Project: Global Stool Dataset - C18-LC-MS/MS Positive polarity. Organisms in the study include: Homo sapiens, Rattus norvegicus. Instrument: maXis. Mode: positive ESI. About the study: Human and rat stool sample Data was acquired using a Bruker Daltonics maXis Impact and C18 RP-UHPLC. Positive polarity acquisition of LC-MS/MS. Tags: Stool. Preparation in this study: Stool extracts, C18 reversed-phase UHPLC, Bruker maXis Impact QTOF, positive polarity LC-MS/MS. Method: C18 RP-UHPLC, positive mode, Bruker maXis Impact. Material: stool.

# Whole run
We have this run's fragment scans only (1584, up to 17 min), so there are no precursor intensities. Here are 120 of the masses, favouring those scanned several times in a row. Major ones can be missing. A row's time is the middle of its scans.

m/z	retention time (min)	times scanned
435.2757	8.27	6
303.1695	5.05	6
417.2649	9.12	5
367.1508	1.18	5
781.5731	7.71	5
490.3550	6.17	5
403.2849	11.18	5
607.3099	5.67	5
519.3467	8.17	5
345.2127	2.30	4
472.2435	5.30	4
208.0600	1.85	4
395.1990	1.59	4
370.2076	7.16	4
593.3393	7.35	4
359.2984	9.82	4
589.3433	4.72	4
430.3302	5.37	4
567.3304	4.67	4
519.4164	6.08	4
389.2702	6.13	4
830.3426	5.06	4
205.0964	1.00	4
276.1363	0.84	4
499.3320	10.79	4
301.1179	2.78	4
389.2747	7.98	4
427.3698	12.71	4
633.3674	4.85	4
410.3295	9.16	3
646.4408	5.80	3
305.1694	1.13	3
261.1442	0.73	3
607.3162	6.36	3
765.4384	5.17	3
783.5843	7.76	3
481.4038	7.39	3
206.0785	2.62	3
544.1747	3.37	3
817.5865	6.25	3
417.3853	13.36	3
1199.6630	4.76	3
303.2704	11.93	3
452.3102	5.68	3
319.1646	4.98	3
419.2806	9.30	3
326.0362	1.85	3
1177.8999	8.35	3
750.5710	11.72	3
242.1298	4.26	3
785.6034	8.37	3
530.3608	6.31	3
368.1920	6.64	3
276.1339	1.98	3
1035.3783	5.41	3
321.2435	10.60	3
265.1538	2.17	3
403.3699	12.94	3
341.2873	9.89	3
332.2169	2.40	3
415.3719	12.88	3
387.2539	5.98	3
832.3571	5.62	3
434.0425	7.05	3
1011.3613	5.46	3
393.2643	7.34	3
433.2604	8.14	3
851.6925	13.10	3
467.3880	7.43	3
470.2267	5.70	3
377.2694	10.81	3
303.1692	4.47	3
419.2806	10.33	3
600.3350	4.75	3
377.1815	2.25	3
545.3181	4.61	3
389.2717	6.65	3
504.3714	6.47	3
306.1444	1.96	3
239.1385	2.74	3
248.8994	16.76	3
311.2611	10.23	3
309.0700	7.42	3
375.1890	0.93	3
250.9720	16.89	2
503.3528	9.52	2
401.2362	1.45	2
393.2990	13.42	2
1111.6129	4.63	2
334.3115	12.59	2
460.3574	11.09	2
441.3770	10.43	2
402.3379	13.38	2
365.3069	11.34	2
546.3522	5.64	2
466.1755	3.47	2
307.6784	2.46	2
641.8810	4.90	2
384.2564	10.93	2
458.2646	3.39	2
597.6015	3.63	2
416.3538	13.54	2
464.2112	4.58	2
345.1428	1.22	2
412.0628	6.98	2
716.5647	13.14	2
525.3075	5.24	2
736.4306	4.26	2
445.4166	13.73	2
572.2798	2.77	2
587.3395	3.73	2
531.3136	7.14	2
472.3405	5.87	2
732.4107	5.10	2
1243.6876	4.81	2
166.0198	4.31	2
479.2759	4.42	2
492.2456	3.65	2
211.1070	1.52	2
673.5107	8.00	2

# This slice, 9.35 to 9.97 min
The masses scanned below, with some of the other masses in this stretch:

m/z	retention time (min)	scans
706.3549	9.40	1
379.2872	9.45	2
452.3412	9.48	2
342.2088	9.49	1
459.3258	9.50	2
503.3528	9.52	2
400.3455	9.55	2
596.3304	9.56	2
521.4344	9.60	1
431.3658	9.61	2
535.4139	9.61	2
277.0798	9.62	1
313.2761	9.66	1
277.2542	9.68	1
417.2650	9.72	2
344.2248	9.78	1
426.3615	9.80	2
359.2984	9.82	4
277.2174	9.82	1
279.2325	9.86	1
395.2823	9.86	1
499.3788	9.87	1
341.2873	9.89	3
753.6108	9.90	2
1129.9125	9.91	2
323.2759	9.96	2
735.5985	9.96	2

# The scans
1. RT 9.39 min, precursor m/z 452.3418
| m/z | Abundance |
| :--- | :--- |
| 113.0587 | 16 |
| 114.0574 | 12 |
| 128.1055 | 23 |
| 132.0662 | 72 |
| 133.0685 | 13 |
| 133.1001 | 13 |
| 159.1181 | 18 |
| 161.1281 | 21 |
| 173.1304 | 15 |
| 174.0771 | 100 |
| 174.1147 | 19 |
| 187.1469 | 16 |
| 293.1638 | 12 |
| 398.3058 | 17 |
Losses from the precursor: 3 H2O to 398.3058. Fragments with one fitting formula: 159.1181 C12H15+, 132.0662 C5H10NO3+.

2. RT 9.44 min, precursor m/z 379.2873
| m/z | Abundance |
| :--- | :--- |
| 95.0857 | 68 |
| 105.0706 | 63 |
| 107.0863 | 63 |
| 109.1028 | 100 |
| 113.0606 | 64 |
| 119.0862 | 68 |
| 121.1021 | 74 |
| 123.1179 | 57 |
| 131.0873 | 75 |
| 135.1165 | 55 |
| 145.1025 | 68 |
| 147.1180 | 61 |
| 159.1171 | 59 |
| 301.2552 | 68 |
The ion is C23H39O4+.
Annotated peaks:
- 95.0857 C7H11+
- 105.0706 C8H9+
- 107.0863 C8H11+
- 109.1028 C8H13+
- 113.0606 C6H9O2+
- 119.0862 C9H11+
- 121.1021 C9H13+
- 123.1179 C9H15+
- 131.0873 C10H11+
- 135.1165 C10H15+
- 145.1025 C11H13+
- 147.1180 C11H15+
- 159.1171 C12H15+
- 301.2552 C21H33O+ (loss of C2H6O3)

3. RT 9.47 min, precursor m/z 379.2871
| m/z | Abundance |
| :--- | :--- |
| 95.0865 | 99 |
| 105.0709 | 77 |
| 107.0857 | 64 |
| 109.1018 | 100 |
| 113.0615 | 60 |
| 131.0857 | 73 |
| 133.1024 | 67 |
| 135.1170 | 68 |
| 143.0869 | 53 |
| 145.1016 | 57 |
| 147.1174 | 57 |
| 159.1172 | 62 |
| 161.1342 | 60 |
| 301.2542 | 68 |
The ion is C23H39O4+.
Annotated peaks:
- 95.0865 C7H11+
- 105.0709 C8H9+
- 107.0857 C8H11+
- 109.1018 C8H13+
- 113.0615 C6H9O2+
- 131.0857 C10H11+
- 133.1024 C10H13+
- 135.1170 C10H15+
- 143.0869 C11H11+
- 145.1016 C11H13+
- 147.1174 C11H15+
- 159.1172 C12H15+
- 161.1342 C12H17+
- 301.2542 C21H33O+ (loss of C2H6O3)

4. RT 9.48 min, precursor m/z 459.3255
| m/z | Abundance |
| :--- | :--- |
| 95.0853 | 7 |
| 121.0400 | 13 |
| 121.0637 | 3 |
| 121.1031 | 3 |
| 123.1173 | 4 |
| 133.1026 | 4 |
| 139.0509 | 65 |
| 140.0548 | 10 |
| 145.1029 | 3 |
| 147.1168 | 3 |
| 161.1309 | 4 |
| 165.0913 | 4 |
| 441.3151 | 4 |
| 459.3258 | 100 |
Tentative composition C27H43N2O4+.
Annotated peaks:
- 95.0853 C7H11+
- 121.0400 C6H5N2O+
- 121.1031 C9H13+
- 123.1173 C9H15+
- 133.1026 C10H13+
- 139.0509 C6H7N2O2+
- 145.1029 C11H13+
- 147.1168 C11H15+
- 165.0913 C10H13O2+
- 441.3151 C27H41N2O3+ (loss of H2O)
- 459.3258 C27H43N2O4+ (precursor)
Chance of each structure for C27H42N2O4 [M+H]+:
- COCC12CCC(C)(O)CC1CCC1C3CCC(C(=O)Cn4cc(OC)cn4)C3(C)CCC12: 0.23
- COCC1(O)CCC2(C)C(CCC3C2CCC2(C)C(C(=O)Cn4cc(OC)cn4)CCC32)C1: 0.16
- CC1(C2CCC3(O)C4CCC5CC(NC(=O)CN)CCC5(C)C4CCC23C)C=CC(=O)OC1: 0.05
- none of these: 0.56

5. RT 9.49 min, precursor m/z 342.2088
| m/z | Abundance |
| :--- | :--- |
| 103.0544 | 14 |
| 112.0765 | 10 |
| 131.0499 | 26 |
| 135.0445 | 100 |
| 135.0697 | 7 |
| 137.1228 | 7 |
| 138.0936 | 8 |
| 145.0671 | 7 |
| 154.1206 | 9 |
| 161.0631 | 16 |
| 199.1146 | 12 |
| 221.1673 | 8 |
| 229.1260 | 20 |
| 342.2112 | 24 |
The ion is C21H28NO3+.
Annotated peaks:
- 103.0544 C8H7+
- 112.0765 C6H10NO+
- 131.0499 C9H7O+
- 135.0445 C8H7O2+
- 342.2112 C21H28NO3+ (precursor)

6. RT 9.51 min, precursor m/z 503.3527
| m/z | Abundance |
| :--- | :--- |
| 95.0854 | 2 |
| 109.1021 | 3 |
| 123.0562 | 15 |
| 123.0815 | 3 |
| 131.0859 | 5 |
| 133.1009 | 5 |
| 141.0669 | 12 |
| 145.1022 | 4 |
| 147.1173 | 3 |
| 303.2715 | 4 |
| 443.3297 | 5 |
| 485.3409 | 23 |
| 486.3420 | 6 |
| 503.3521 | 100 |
Losses from the precursor: H2O to 485.3409, C2H4O2 to 443.3297. Ranked ion formulas (unconfirmed): C29H47N2O5+ 0.74. Assuming C29H47N2O5+: assigned product ions: 485.3409 C29H45N2O4+, 443.3297 C27H43N2O3+, 303.2715 C21H35O+, 147.1173 C11H15+, 145.1022 C11H13+, 141.0669 C6H9N2O2+, 133.1009 C10H13+, 131.0859 C10H11+, 123.0815 C8H11O+, 123.0562 C6H7N2O+, 109.1021 C8H13+, 95.0854 C7H11+.

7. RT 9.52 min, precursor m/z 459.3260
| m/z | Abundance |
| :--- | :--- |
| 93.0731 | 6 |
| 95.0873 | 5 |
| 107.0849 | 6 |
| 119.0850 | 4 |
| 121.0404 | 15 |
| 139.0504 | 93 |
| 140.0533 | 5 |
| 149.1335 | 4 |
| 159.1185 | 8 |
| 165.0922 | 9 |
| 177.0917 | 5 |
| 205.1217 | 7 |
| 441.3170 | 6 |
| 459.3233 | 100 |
Tentative composition C27H43N2O4+.
Annotated peaks:
- 95.0873 C7H11+
- 107.0849 C8H11+
- 119.0850 C9H11+
- 121.0404 C6H5N2O+
- 139.0504 C6H7N2O2+
- 149.1335 C11H17+
- 159.1185 C12H15+
- 165.0922 C10H13O2+
- 177.0917 C11H13O2+
- 205.1217 C13H17O2+
- 441.3170 C27H41N2O3+ (loss of H2O)
- 459.3233 C27H43N2O4+ (precursor)
Chance of each structure for C27H42N2O4 [M+H]+:
- COCC12CCC(C)(O)CC1CCC1C3CCC(C(=O)Cn4cc(OC)cn4)C3(C)CCC12: 0.39
- COCC1(O)CCC2(C)C(CCC3C2CCC2(C)C(C(=O)Cn4cc(OC)cn4)CCC32)C1: 0.13
- none of these: 0.48

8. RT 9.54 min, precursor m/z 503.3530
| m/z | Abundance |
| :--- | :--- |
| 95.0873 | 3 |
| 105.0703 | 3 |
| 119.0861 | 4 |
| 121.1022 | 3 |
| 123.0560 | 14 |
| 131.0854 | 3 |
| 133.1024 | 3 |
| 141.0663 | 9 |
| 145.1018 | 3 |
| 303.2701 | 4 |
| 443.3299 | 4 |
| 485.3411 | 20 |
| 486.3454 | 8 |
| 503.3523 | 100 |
Losses from the precursor: H2O to 485.3411, C2H4O2 to 443.3299. Ranked ion formulas (unconfirmed): C29H47N2O5+ 0.54. Assuming C29H47N2O5+: assigned ions: 485.3411 C29H45N2O4+, 443.3299 C27H43N2O3+, 303.2701 C21H35O+, 145.1018 C11H13+, 141.0663 C6H9N2O2+, 133.1024 C10H13+, 131.0854 C10H11+, 123.0560 C6H7N2O+, 121.1022 C9H13+, 119.0861 C9H11+, 105.0703 C8H9+, 95.0873 C7H11+.

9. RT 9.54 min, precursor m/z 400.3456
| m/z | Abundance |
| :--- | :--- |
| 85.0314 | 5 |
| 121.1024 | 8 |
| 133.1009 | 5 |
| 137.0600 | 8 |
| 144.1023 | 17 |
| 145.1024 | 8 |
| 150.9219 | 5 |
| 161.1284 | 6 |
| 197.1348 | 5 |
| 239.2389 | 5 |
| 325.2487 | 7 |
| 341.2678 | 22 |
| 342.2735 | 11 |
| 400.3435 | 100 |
Tentative composition C23H46NO4+.

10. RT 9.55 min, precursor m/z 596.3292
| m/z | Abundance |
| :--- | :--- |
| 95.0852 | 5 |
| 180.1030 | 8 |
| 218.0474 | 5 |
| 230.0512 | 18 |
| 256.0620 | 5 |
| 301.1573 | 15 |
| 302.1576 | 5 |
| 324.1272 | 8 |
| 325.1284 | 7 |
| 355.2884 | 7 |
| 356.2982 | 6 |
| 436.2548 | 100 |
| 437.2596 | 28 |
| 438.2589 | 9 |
Ranked ion formulas (unconfirmed): C31H50NO8S+ 0.22.

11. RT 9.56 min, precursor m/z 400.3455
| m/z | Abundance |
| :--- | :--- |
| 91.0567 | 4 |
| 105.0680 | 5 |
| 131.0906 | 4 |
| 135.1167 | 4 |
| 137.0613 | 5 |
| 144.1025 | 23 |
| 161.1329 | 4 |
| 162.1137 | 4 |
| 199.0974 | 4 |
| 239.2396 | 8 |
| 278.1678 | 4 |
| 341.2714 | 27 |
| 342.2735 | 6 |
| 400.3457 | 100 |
The ion is C23H46NO4+. Likely class: Fatty Acyls.
Annotated peaks:
- 135.1167 C10H15+
- 137.0613 C8H9O2+
- 144.1025 C7H14NO2+
- 161.1329 C12H17+
- 162.1137 C7H16NO3+
- 199.0974 C10H15O4+
- 239.2396 C16H31O+
- 341.2714 C20H37O4+ (loss of C3H9N)
- 400.3457 C23H46NO4+ (precursor)

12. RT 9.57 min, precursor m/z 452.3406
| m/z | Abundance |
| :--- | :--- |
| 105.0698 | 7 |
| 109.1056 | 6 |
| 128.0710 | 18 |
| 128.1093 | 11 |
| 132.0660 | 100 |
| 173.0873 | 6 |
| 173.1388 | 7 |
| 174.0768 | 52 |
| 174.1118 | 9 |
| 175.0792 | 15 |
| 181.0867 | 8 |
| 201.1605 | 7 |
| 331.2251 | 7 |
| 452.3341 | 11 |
Tentative composition C26H46NO5+.
Annotated peaks:
- 105.0698 C8H9+
- 128.0710 C6H10NO2+
- 132.0660 C5H10NO3+
- 174.0768 C7H12NO4+
- 174.1118 C8H16NO3+
- 181.0867 C10H13O3+
- 452.3341 C26H46NO5+ (precursor)

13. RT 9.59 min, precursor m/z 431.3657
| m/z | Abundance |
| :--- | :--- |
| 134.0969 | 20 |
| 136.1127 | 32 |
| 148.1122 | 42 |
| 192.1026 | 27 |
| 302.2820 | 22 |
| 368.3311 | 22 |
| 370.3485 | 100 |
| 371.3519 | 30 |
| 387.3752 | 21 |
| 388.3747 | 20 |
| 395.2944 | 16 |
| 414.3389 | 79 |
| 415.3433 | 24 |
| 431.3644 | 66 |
The ion is C27H47N2O2+.
Annotated peaks:
- 134.0969 C9H12N+
- 136.1127 C9H14N+
- 148.1122 C10H14N+
- 192.1026 C11H14NO2+
- 368.3311 C26H42N+ (loss of CH5NO2)
- 370.3485 C26H44N+ (loss of CH3NO2)
- 387.3752 C26H47N2+ (loss of CO2)
- 414.3389 C27H44NO2+ (loss of NH3)
- 431.3644 C27H47N2O2+ (precursor)

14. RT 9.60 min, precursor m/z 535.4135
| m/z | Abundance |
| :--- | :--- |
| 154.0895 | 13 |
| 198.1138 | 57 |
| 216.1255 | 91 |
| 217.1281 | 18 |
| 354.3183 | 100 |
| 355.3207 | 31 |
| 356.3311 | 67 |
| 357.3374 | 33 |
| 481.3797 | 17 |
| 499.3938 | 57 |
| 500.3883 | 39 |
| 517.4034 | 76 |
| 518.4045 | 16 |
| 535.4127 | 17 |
Tentative composition C31H55N2O5+.
Annotated peaks:
- 198.1138 C10H16NO3+
- 216.1255 C10H18NO4+
- 354.3183 C25H40N+
- 356.3311 C25H42N+
- 481.3797 C31H49N2O2+ (loss of 3 H2O)
- 499.3938 C31H51N2O3+ (loss of 2 H2O)
- 517.4034 C31H53N2O4+ (loss of H2O)
- 535.4127 C31H55N2O5+ (precursor)

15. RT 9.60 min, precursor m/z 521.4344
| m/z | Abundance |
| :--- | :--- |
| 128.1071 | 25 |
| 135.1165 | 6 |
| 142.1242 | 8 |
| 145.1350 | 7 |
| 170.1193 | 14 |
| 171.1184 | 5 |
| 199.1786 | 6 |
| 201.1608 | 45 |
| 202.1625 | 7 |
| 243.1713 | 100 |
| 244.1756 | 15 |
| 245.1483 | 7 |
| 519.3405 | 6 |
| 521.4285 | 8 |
Fragments with one fitting formula: 171.1184 C13H15+, 170.1193 C9H16NO2+, 142.1242 C8H16NO+.

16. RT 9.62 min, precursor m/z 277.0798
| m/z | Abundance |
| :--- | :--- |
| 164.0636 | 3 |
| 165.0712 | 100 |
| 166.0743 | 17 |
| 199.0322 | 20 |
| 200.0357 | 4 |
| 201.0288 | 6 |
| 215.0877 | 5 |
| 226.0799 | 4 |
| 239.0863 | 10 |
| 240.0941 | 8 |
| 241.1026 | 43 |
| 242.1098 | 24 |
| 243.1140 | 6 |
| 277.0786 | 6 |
Tentatively (2-Chlorophenyl)diphenylmethanol, OC(c1ccccc1)(c1ccccc1)c1ccccc1Cl or a related isomer (C19H15ClO, [M+H-H2O]+). Likely class: Triphenyl compounds.
Annotated peaks:
- 165.0712 C13H9+
- 199.0322 C13H8Cl+ (loss of C6H6)
- 215.0877 C17H11+ (loss of C2H3Cl)
- 241.1026 C19H13+ (loss of HCl)
- 277.0786 C19H14Cl+ (precursor)
Chance of each structure for C19H15ClO [M+H-H2O]+:
- (2-Chlorophenyl)diphenylmethanol, OC(c1ccccc1)(c1ccccc1)c1ccccc1Cl: 0.44
- none of these: 0.56

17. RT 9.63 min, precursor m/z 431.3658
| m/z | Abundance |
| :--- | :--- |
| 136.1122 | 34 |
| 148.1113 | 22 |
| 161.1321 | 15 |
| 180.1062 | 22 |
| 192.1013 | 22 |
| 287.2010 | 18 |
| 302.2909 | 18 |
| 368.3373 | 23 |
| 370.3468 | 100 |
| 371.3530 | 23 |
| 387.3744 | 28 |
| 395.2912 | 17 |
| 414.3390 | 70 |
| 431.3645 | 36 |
Tentative composition C27H47N2O2+.
Annotated peaks:
- 136.1122 C9H14N+
- 148.1113 C10H14N+
- 161.1321 C12H17+
- 192.1013 C11H14NO2+
- 287.2010 C19H27O2+
- 370.3468 C26H44N+ (loss of CH3NO2)
- 387.3744 C26H47N2+ (loss of CO2)
- 414.3390 C27H44NO2+ (loss of NH3)
- 431.3645 C27H47N2O2+ (precursor)

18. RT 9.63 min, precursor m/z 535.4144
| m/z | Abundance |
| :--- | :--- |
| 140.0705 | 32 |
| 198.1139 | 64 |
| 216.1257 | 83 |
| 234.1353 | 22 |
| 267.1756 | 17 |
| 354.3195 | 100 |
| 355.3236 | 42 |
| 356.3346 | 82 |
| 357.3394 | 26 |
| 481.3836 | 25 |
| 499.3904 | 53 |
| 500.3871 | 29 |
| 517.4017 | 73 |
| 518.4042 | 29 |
Best formula C31H54N2O5 as [M+H]+; not identified further.
Annotated peaks:
- 140.0705 C7H10NO2+
- 198.1139 C10H16NO3+
- 216.1257 C10H18NO4+
- 234.1353 C10H20NO5+
- 267.1756 C19H23O+
- 354.3195 C25H40N+
- 356.3346 C25H42N+
- 481.3836 C31H49N2O2+ (loss of 3 H2O)
- 499.3904 C31H51N2O3+ (loss of 2 H2O)
- 517.4017 C31H53N2O4+ (loss of H2O)

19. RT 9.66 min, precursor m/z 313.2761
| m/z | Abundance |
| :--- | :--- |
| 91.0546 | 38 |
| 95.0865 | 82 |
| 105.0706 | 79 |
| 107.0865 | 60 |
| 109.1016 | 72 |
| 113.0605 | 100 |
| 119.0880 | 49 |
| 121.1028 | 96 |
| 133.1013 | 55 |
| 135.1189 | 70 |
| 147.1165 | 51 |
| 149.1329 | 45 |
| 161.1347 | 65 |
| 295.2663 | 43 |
The ion is C19H37O3+.
Annotated peaks:
- 91.0546 C7H7+
- 95.0865 C7H11+
- 105.0706 C8H9+
- 107.0865 C8H11+
- 109.1016 C8H13+
- 113.0605 C6H9O2+
- 121.1028 C9H13+
- 133.1013 C10H13+
- 135.1189 C10H15+
- 147.1165 C11H15+
- 149.1329 C11H17+
- 295.2663 C19H35O2+ (loss of H2O)

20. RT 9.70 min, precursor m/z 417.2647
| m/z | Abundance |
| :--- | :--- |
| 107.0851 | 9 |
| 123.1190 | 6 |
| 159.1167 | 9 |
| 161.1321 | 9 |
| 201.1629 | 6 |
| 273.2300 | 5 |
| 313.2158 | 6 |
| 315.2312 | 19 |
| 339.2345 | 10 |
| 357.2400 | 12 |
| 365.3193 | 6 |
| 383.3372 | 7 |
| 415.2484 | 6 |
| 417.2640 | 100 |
Losses from the precursor: C2H4O2 to 357.2400.

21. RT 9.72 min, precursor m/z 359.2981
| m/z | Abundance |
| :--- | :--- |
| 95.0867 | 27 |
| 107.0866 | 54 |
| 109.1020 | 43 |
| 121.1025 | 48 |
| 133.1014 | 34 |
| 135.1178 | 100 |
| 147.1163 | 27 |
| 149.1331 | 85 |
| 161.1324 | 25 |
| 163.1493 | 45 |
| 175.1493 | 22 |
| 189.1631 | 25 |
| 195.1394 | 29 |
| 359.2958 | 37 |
The ion is C24H39O2+. Likely class: Steroids and steroid derivatives.
Annotated peaks:
- 95.0867 C7H11+
- 107.0866 C8H11+
- 109.1020 C8H13+
- 121.1025 C9H13+
- 133.1014 C10H13+
- 135.1178 C10H15+
- 147.1163 C11H15+
- 149.1331 C11H17+
- 161.1324 C12H17+
- 163.1493 C12H19+
- 175.1493 C13H19+
- 189.1631 C14H21+
- 195.1394 C12H19O2+
- 359.2958 C24H39O2+ (precursor)

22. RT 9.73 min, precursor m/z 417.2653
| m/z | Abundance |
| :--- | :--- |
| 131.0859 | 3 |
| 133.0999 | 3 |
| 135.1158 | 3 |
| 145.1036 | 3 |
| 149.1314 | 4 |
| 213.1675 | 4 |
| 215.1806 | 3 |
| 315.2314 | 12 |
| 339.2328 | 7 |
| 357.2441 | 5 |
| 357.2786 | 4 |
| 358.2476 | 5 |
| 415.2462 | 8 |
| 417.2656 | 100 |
Losses from the precursor: C2H4O2 to 357.2441.

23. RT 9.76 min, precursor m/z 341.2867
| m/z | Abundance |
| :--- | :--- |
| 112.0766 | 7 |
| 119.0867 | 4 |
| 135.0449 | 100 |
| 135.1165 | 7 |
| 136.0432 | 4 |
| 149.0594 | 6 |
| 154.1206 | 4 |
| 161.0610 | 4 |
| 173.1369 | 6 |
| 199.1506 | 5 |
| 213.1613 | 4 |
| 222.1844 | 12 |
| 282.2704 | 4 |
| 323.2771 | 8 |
The ion is C24H37O+. This scan alone may not settle the call. Much of the strong signal is not assigned to this ion.

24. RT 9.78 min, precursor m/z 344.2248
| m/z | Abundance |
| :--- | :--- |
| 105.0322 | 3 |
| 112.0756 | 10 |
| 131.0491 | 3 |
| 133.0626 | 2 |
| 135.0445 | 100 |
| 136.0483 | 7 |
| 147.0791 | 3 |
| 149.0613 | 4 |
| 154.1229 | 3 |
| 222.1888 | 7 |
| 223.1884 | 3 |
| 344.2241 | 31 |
[M+H]+ of C21H29NO3, probably Piperolein B, O=C(CCCCCCC=Cc1ccc2c(c1)OCO2)N1CCCCC1. Likely class: Benzodioxoles.
Annotated peaks:
- 112.0756 C6H10NO+
- 135.0445 C8H7O2+
- 344.2241 C21H30NO3+ (precursor)
Chance of each structure for C21H29NO3 [M+H]+:
- Piperolein B, O=C(CCCCCCC=Cc1ccc2c(c1)OCO2)N1CCCCC1: 0.79
- none of these: 0.21

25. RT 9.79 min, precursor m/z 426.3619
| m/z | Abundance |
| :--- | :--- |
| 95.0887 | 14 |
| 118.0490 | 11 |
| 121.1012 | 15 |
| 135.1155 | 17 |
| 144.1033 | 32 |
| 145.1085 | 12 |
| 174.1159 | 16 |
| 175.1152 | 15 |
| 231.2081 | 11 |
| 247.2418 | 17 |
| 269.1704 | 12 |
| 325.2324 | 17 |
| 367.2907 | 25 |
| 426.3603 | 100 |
The ion is C25H48NO4+. This scan alone may not settle the call.

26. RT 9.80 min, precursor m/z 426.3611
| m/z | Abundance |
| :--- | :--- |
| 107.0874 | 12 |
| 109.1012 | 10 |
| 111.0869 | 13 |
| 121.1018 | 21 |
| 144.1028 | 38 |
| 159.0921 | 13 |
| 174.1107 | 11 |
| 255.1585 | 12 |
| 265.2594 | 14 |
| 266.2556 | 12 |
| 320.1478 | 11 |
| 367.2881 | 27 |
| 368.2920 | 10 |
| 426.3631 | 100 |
The ion is C25H48NO4+. This scan alone may not settle the call.

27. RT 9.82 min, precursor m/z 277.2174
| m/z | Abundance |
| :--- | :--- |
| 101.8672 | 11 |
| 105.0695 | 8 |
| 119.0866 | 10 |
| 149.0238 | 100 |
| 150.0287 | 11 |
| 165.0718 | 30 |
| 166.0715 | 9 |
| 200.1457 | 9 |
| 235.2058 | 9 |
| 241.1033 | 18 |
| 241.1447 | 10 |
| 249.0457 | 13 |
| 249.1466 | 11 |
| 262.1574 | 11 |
Tentative composition C18H29O2+. This spectrum alone may not be enough to confirm it. Much of the strong signal is not assigned to this ion.

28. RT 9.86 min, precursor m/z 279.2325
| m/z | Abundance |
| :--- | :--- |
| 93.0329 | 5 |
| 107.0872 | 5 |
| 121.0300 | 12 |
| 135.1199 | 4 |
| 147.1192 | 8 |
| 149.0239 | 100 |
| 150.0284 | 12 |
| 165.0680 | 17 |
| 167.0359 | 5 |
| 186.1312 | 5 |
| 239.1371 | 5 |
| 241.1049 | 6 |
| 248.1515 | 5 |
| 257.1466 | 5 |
The ion is C18H31O2+. This scan alone may not settle the call. Much of the strong signal is not assigned to this ion.

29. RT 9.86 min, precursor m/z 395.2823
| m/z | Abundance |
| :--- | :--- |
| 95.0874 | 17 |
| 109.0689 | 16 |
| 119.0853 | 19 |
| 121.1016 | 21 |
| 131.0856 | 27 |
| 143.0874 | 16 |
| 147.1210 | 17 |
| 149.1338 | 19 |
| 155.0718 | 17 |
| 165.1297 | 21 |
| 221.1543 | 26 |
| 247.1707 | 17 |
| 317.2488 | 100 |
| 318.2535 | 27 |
Tentative composition C23H39O5+.
Annotated peaks:
- 95.0874 C7H11+
- 119.0853 C9H11+
- 121.1016 C9H13+
- 131.0856 C10H11+
- 143.0874 C11H11+
- 149.1338 C11H17+
- 155.0718 C8H11O3+
- 221.1543 C14H21O2+
- 247.1707 C16H23O2+
- 317.2488 C21H33O2+ (loss of C2H6O3)
Chance of each structure for C23H38O5 [M+H]+:
- Gemeprost, CCCCC(C)(C)C(O)C=CC1C(O)CC(=O)C1CCCCC=CC(=O)OC: 0.27
- sibogin B, COC1CCC(C)(OC(C)=O)C2OC(CC1(C)O)C1C(C)=CCC(C(C)C)C12: 0.08
- CC(=O)OCC=C(C)CCC1OC1(CO)CCCC(C)C(=O)C=C(C)C(C)C: 0.03
- none of these: 0.62

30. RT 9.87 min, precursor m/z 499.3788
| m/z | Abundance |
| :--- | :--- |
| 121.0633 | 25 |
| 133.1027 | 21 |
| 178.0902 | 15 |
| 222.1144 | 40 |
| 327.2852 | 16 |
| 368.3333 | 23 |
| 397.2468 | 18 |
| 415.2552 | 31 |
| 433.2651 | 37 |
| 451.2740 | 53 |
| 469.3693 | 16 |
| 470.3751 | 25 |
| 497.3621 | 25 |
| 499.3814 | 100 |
Losses from the precursor: CH2O to 469.3693. Fragments with one fitting formula: 133.1027 C10H13+.

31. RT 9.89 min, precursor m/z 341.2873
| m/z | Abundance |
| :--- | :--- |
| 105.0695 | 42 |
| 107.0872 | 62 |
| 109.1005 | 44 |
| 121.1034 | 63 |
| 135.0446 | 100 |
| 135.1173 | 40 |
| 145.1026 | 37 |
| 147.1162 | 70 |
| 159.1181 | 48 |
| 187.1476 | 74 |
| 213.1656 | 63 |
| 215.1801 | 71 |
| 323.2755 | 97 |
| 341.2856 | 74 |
The ion is C24H37O+. Likely class: Steroids and steroid derivatives. This scan alone may not settle the call.
Annotated peaks:
- 105.0695 C8H9+
- 107.0872 C8H11+
- 109.1005 C8H13+
- 135.1173 C10H15+
- 145.1026 C11H13+
- 147.1162 C11H15+
- 159.1181 C12H15+
- 187.1476 C14H19+
- 213.1656 C16H21+
- 215.1801 C16H23+
- 323.2755 C24H35+ (loss of H2O)
- 341.2856 C24H37O+ (precursor)

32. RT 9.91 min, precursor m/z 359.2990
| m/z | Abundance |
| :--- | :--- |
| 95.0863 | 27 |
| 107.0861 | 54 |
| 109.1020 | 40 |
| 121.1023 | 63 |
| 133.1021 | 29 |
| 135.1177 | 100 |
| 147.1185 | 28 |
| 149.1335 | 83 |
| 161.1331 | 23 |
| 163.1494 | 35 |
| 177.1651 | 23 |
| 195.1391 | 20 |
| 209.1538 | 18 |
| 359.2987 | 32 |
The ion is C24H39O2+. Likely class: Steroids and steroid derivatives.
Annotated peaks:
- 95.0863 C7H11+
- 107.0861 C8H11+
- 109.1020 C8H13+
- 121.1023 C9H13+
- 133.1021 C10H13+
- 135.1177 C10H15+
- 147.1185 C11H15+
- 149.1335 C11H17+
- 161.1331 C12H17+
- 163.1494 C12H19+
- 177.1651 C13H21+
- 195.1391 C12H19O2+
- 209.1538 C13H21O2+
- 359.2987 C24H39O2+ (precursor)

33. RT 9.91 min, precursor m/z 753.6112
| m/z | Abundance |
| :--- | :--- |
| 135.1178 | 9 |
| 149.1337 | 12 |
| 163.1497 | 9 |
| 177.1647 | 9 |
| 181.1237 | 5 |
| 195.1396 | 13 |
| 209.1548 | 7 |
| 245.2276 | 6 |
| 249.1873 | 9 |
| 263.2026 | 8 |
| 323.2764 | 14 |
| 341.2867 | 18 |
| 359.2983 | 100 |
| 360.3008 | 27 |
The ion is C48H81O6+.
Annotated peaks:
- 135.1178 C10H15+
- 149.1337 C11H17+
- 163.1497 C12H19+
- 177.1647 C13H21+
- 181.1237 C11H17O2+
- 195.1396 C12H19O2+
- 209.1548 C13H21O2+
- 245.2276 C18H29+
- 249.1873 C16H25O2+
- 263.2026 C17H27O2+
- 323.2764 C24H35+
- 341.2867 C24H37O+
- 359.2983 C24H39O2+

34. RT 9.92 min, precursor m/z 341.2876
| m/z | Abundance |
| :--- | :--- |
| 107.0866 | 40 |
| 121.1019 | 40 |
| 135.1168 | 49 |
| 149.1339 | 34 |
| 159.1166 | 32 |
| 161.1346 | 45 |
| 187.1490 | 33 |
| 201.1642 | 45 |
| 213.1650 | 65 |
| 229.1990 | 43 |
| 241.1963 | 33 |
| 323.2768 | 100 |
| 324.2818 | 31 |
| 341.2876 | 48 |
The ion is C24H37O+. Likely class: Steroids and steroid derivatives.
Annotated peaks:
- 107.0866 C8H11+
- 121.1019 C9H13+
- 135.1168 C10H15+
- 149.1339 C11H17+
- 159.1166 C12H15+
- 161.1346 C12H17+
- 187.1490 C14H19+
- 201.1642 C15H21+
- 213.1650 C16H21+
- 241.1963 C18H25+
- 323.2768 C24H35+ (loss of H2O)
- 341.2876 C24H37O+ (precursor)

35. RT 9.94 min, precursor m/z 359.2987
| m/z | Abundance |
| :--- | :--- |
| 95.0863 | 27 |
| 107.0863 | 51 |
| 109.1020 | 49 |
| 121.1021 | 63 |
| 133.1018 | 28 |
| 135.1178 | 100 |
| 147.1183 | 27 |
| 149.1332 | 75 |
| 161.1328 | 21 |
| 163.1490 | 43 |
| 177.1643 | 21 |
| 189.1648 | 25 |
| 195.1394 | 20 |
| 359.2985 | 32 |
The ion is C24H39O2+. Likely class: Steroids and steroid derivatives. Possibly formed in the source.
Annotated peaks:
- 95.0863 C7H11+
- 107.0863 C8H11+
- 109.1020 C8H13+
- 121.1021 C9H13+
- 133.1018 C10H13+
- 135.1178 C10H15+
- 147.1183 C11H15+
- 149.1332 C11H17+
- 161.1328 C12H17+
- 163.1490 C12H19+
- 177.1643 C13H21+
- 189.1648 C14H21+
- 195.1394 C12H19O2+
- 359.2985 C24H39O2+ (precursor)

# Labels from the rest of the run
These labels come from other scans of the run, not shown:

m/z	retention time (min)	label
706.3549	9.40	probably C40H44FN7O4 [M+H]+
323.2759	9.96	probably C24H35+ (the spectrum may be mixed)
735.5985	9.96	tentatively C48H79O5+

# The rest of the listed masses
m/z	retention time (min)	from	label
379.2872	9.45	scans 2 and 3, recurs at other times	C23H39O4+ (perhaps background, or a peak's tail)
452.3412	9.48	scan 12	tentatively C26H46NO5+
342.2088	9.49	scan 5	C21H28NO3+
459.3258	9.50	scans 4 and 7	tentatively C27H43N2O4+
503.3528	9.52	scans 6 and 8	unlabelled
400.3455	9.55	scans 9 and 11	tentatively C23H46NO4+
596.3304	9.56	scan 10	unlabelled
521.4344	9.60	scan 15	unlabelled
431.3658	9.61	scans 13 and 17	C27H47N2O2+
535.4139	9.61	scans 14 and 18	probably C31H54N2O5 [M+H]+
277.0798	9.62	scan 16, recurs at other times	tentatively (2-Chlorophenyl)diphenylmethanol or an isomer, C19H15ClO [M+H-H2O]+ (perhaps background, or a peak's tail)
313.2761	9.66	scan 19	C19H37O3+
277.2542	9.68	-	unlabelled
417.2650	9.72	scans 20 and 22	unlabelled
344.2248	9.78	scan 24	likely Piperolein B, C21H29NO3 [M+H]+
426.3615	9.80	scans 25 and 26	probably C25H48NO4+
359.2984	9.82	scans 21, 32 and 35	C24H39O2+
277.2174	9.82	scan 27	tentatively C18H29O2+ (the spectrum may be mixed)
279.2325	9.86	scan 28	probably C18H31O2+ (the spectrum may be mixed)
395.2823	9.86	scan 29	tentatively C23H39O5+
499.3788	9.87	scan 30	unlabelled
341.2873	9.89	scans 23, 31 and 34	probably C24H37O+ (the spectrum may be mixed)
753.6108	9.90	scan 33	C48H81O6+
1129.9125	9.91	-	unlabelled